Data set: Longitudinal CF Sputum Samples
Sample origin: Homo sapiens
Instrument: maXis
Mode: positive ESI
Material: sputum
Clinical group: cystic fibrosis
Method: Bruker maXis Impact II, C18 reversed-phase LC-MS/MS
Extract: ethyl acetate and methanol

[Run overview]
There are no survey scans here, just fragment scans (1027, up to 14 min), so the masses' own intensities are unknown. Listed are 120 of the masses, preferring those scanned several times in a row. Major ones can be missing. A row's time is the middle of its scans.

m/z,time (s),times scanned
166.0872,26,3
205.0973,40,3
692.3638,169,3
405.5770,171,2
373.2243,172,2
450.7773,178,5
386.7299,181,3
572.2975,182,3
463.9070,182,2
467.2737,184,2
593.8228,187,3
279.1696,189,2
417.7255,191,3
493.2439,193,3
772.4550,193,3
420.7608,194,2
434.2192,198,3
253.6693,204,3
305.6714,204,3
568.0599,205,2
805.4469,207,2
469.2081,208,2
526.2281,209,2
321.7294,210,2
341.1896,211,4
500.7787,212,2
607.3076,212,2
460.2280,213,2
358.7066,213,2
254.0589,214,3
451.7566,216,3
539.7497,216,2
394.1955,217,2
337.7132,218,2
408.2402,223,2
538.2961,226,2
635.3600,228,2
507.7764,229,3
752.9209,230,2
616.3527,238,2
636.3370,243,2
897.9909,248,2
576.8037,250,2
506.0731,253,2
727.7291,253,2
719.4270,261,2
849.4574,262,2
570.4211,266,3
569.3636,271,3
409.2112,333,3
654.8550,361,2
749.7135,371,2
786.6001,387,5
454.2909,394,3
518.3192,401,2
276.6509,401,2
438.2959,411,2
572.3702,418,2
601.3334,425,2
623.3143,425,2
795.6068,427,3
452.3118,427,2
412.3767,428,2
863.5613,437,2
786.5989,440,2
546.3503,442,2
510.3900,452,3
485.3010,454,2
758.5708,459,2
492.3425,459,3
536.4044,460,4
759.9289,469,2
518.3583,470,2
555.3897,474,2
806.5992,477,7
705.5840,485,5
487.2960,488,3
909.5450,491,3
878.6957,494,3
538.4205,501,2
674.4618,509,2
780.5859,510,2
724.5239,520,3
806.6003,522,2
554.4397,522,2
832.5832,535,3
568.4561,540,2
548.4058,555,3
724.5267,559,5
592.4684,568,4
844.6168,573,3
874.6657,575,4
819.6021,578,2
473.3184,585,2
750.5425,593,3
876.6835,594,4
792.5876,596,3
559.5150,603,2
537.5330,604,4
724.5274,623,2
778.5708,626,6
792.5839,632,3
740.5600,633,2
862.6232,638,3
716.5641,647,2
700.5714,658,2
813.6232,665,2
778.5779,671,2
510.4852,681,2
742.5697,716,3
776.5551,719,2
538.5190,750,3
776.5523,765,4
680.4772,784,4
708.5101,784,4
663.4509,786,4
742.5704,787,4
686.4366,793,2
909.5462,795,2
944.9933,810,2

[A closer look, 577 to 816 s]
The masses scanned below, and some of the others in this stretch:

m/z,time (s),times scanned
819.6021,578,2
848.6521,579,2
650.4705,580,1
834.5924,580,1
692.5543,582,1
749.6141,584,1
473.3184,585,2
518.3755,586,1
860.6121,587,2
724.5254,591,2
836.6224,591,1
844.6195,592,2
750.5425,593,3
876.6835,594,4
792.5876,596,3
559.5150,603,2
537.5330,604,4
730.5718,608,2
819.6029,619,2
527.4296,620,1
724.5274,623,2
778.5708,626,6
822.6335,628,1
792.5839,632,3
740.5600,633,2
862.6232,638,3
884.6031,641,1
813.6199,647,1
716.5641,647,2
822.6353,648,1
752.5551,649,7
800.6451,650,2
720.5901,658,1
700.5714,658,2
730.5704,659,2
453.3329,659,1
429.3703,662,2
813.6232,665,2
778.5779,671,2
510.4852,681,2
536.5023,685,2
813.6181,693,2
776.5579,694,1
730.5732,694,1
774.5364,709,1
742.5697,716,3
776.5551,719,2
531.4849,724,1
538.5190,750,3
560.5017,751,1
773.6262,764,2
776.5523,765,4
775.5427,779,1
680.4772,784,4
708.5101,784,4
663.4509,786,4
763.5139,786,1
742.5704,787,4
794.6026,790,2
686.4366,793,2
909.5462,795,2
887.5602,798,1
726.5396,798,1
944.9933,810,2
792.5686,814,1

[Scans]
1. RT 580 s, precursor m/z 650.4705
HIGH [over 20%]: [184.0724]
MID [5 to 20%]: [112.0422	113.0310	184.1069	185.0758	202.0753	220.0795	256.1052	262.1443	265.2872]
Lipid: PC 26:0 (C34H68NO8P, [M+H]+).
Fragment ions:
184.0724 C5H15NO4P+
262.1443 C15H20NO3+
265.2872 C19H37+

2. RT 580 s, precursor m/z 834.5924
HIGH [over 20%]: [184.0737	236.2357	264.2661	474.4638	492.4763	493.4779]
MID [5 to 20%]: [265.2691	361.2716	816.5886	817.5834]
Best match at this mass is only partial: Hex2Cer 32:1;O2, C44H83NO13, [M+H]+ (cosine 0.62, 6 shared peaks). No formula scored well.

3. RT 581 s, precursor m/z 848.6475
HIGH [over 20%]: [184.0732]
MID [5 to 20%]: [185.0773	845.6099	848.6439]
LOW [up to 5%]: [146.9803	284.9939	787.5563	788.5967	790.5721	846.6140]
A weak lead: PC O-42:6, C50H90NO7P, [M+H]+. A better scan would help confirm this.
Fragment ions:
184.0732 C5H15NO4P+
848.6439 precursor

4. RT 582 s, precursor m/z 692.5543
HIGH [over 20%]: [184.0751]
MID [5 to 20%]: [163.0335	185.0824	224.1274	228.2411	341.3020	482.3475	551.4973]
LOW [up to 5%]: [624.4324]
Likely the lipid LPC 30:0 (C38H78NO7P, [M+H]+).
Fragment ions:
184.0751 C12H10NO+
185.0824 C12H11NO+•
224.1274 C12H18NO3+

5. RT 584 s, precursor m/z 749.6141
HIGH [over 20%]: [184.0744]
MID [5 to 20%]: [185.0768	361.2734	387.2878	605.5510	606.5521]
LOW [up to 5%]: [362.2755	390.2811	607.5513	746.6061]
A weak lead: PE O-36:1, C41H82NO7P, [M+NH4]+. Another ion of the same compound would help confirm this.
Fragment ions:
361.2734 C23H37O3+
387.2878 C25H39O3+

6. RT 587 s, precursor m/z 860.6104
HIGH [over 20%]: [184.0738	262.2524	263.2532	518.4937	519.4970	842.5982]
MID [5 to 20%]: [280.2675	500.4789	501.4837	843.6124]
[M+H]+ of PC 42:7, C50H86NO8P (rule-based lipid annotation). Sum composition; the individual chains are not resolved.
Fragment ions:
184.0738 C5H15NO4P+
262.2524 C18H32N+
518.4937 C34H64NO2+
843.6124 C50H86NO7P+•

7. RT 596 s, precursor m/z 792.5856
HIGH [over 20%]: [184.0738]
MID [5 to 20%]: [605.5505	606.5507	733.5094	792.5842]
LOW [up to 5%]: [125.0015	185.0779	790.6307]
Ion formula probably C46H83NO7P+. A better scan would help confirm this.
Fragment ions:
184.0738 C5H15NO4P+
605.5505 C39H73O4+
792.5842 precursor

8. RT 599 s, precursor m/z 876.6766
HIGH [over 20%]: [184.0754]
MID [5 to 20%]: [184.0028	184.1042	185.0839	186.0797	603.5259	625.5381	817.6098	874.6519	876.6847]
C52H95NO7P+; most likely C52H94NO7P as [M+H]+. No structure assigned. Likely class: Glycerophospholipids. A better scan would help confirm this.
Fragment ions:
184.0754 C12H10NO+
185.0839 C12H11NO+•
817.6098 C49H86O7P+
876.6847 precursor

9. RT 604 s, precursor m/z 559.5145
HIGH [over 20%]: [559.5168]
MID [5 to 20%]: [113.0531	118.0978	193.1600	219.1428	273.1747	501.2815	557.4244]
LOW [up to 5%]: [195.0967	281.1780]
Composition C34H68N2NaO2+; not identified further. Another ion of the same compound would help confirm this.

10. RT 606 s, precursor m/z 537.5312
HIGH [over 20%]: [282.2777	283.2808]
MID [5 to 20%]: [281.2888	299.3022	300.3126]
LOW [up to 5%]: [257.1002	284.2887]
[M+H]+ of C34H68N2O2; a weak lead is N-[2-(hexadecanoylamino)ethyl]hexadecanamide, CCCCCCCCCCCCCCCC(=O)NCCNC(=O)CCCCCCCCCCCCCCC or something close to it. A better scan would help confirm this.
Fragment ions:
282.2777 C18H36NO+

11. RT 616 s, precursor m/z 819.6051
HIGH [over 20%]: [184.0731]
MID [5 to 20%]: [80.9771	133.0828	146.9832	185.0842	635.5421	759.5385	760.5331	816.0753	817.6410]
Likely the lipid PC O-40:7 (C48H84NO7P, [M+H]+). The selected precursor is its M+1 isotope peak.

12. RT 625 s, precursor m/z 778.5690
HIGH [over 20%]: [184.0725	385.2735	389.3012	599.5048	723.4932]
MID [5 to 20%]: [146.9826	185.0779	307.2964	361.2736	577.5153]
Ion formula probably C45H81NO7P+. Likely class: Glycerophospholipids.
Fragment ions:
184.0725 C5H15NO4P+
361.2736 C23H37O3+
385.2735 C25H37O3+
577.5153 C37H69O4+
599.5048 C39H67O4+

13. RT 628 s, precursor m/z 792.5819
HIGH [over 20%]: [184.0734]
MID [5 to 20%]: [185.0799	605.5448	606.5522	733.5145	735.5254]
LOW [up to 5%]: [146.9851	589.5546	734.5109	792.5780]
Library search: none. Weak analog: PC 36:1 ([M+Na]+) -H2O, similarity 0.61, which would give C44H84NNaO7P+. No formula scored well.

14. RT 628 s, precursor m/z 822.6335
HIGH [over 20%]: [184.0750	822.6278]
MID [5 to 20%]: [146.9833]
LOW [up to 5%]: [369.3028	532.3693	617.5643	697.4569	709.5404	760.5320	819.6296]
Likely the lipid PC O-40:5 (C48H88NO7P, [M+H]+).
Fragment ions:
146.9833 C4H4O4P+
184.0750 C12H10NO+
617.5643 C37H78O4P+
822.6278 precursor

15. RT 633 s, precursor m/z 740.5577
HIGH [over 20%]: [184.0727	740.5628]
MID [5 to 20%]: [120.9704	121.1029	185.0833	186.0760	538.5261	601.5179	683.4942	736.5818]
[M+H]+ of PC O-34:4, C42H78NO7P (rule-based lipid annotation).
Fragment ions:
184.0727 C5H15NO4P+
185.0833 C12H11NO+•
601.5179 C39H69O4+
740.5628 precursor

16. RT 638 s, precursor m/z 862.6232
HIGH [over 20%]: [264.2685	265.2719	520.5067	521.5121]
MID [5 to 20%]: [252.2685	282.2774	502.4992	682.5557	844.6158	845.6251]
C46H87NO13, seen as [M+H]+: Hex2Cer 18:1;O2/16:0. (dihexosylceramide).
Fragment ions:
252.2685 C17H34N+
264.2685 C18H34N+
282.2774 C18H36NO+
502.4992 C34H64NO+
520.5067 C34H66NO2+
844.6158 C46H86NO12+

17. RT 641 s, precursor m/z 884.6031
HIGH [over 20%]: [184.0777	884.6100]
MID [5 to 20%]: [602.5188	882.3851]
Comes out with scan 16, and together they fit one molecule, C46H87NO13, as [M+H]+ there and [M+Na]+ here. So this ion is probably C46H87NNaO13+.

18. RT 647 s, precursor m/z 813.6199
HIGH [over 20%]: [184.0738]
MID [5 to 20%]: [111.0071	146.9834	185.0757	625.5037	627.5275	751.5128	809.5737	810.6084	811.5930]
Likely the lipid PC 38:3 (C46H86NO8P, [M+H]+). The selected precursor is its M+1 isotope peak.

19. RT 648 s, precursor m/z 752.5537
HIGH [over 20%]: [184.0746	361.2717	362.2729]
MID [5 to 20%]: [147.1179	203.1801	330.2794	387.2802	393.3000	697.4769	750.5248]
Ion formula probably C43H79NO7P+. Likely class: Glycerophospholipids.
Fragment ions:
203.1801 C15H23+
330.2794 C22H36NO+
361.2717 C23H37O3+
393.3000 C24H41O4+

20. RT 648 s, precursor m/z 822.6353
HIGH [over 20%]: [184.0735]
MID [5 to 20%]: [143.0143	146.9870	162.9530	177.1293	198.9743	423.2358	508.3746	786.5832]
Likely the lipid PC O-40:5 (C48H88NO7P, [M+H]+).
Fragment ions:
184.0735 C5H15NO4P+
508.3746 C26H55NO6P+

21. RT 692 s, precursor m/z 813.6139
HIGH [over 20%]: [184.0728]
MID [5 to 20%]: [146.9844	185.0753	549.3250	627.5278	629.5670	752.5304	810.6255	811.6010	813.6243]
A weak lead: PC 38:3, C46H86NO8P, [M+H]+. The selected precursor is its M+1 isotope peak.

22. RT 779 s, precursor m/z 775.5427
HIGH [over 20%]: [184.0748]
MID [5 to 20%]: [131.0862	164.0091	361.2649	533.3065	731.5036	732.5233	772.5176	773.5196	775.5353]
Ion formula probably C45H77NO7P+. The selected precursor is its M+1 isotope peak.

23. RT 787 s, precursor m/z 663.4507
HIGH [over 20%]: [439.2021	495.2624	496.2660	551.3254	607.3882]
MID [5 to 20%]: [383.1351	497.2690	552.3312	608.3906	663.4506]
Composition C42H64O4P+; not identified further. Likely class: Organic phosphoric acids and derivatives.
Fragment ions:
439.2021 C26H32O4P+
495.2624 C30H40O4P+
551.3254 C34H48O4P+
607.3882 C38H56O4P+
663.4506 precursor

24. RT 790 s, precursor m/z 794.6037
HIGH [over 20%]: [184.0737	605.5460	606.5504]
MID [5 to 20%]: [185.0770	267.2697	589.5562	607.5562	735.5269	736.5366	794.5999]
Ion formula probably C44H86NNaO7P+. Likely class: Glycerophospholipids.
Fragment ions:
589.5562 C39H73O3+
735.5269 C41H77NaO7P+
794.5999 precursor

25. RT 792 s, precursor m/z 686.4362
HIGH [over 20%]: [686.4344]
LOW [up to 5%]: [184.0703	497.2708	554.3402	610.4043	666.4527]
Ion formula probably C36H65NO9P+. A better scan would help confirm this.

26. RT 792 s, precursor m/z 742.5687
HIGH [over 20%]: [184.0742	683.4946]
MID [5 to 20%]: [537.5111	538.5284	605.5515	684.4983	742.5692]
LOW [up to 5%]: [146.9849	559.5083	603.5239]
Likely the lipid PC O-34:3 (C42H80NO7P, [M+H]+).
Fragment ions:
146.9849 C4H4O4P+
184.0742 C5H15NO4P+
605.5515 C39H73O4+
742.5692 precursor

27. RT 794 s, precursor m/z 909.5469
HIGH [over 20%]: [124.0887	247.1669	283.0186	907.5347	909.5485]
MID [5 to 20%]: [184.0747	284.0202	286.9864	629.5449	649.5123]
C47H83NaO13P+; most likely C47H83O13P as [M+Na]+. No structure assigned. Likely class: Glycerophospholipids. A better scan would help confirm this.
Fragment ions:
247.1669 C14H24NaO2+
283.0186 C6H13NaO9P+
909.5485 precursor

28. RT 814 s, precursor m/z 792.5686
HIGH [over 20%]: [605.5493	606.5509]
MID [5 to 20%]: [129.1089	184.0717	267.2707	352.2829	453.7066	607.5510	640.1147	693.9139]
Ion formula probably C42H83NO10P+.
Fragment ions:
352.2829 C21H38NO3+
605.5493 C39H73O4+

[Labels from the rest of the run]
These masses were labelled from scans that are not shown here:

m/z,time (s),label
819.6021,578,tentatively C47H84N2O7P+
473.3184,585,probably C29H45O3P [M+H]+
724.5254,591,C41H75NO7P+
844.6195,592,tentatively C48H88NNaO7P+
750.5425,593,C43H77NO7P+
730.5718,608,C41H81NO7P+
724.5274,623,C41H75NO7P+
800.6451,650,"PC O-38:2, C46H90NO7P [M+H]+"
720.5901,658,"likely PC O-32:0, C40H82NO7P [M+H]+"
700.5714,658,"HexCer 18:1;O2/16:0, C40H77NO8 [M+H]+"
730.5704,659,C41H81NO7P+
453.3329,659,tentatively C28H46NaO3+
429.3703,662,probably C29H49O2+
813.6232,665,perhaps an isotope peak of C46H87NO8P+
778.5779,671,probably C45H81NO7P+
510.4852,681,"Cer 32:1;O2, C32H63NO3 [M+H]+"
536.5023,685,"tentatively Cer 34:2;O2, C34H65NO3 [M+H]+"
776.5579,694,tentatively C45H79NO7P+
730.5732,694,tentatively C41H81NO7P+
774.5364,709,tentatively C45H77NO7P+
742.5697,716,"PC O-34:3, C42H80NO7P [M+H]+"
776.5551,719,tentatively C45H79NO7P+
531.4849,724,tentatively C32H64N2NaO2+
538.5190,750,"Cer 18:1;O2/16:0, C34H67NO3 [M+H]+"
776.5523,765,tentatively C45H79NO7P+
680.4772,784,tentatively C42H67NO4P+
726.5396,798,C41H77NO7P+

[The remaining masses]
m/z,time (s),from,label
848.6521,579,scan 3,"tentatively PC O-42:6, C50H90NO7P [M+H]+"
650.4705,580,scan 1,"PC 26:0, C34H68NO8P [M+H]+"
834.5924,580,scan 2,unknown
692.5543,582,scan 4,"likely LPC 30:0, C38H78NO7P [M+H]+"
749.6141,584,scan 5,"tentatively PE O-36:1, C41H82NO7P [M+NH4]+"
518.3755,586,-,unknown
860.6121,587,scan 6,"PC 42:7, C50H86NO8P [M+H]+"
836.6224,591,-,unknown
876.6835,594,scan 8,probably C52H94NO7P [M+H]+
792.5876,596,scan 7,tentatively C46H83NO7P+
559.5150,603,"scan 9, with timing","probably [M+Na]+ of the molecule that gives 537.5330 (tentatively N-[2-(hexadecanoylamino)ethyl]hexadecanamide or an isomer), usually a lab contaminant"
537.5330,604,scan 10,"tentatively N-[2-(hexadecanoylamino)ethyl]hexadecanamide or an isomer, C34H68N2O2 [M+H]+, usually a lab contaminant"
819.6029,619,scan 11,perhaps an isotope peak of C48H85NO7P+
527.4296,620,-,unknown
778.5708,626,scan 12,tentatively C45H81NO7P+
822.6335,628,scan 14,"likely PC O-40:5, C48H88NO7P [M+H]+"
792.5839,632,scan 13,unknown
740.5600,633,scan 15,"PC O-34:4, C42H78NO7P [M+H]+"
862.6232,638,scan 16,"putatively Hex2Cer 18:1;O2/16:0, C46H87NO13 [M+H]+"
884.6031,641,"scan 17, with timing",probably [M+Na]+ of the molecule that gives 862.6232 (putatively Hex2Cer 18:1;O2/16:0)
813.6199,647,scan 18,perhaps an isotope peak of C46H87NO8P+
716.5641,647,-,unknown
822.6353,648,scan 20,"likely PC O-40:5, C48H88NO7P [M+H]+"
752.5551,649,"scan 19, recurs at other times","tentatively C43H79NO7P+ (perhaps background, or a peak's tail)"
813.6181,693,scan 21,perhaps an isotope peak of C46H87NO8P+
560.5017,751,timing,probably [M+Na]+ of the molecule that gives 538.5190 (Cer 18:1;O2/16:0)
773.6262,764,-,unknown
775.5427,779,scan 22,perhaps an isotope peak of C45H77NO7P+
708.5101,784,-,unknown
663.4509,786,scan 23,C42H64O4P+
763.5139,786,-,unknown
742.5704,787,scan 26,"likely PC O-34:3, C42H80NO7P [M+H]+"
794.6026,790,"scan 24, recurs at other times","tentatively C44H86NNaO7P+ (perhaps background, or a peak's tail)"
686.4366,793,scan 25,tentatively C36H65NO9P+
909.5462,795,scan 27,probably C47H83O13P [M+Na]+
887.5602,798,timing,probably [M+H]+ of the molecule that gives 909.5462 (C47H83O13P)
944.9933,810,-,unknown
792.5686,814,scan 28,tentatively C42H83NO10P+

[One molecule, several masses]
- At 604 s, 2 masses probably come from one molecule, tentatively N-[2-(hexadecanoylamino)ethyl]hexadecanamide or an isomer (C34H68N2O2), usually a lab contaminant: 537.5330 [M+H]+ and 559.5150 [M+Na]+.
- At 638 s, 2 masses probably come from one molecule, putatively Hex2Cer 18:1;O2/16:0 (C46H87NO13): 862.6232 [M+H]+ and 884.6031 [M+Na]+.
- At 750 s, 2 masses probably come from one molecule, Cer 18:1;O2/16:0 (C34H67NO3): 538.5190 [M+H]+ and 560.5017 [M+Na]+.
- At 795 s, 2 masses probably come from one molecule, C47H83O13P: 909.5462 [M+Na]+ and 887.5602 [M+H]+.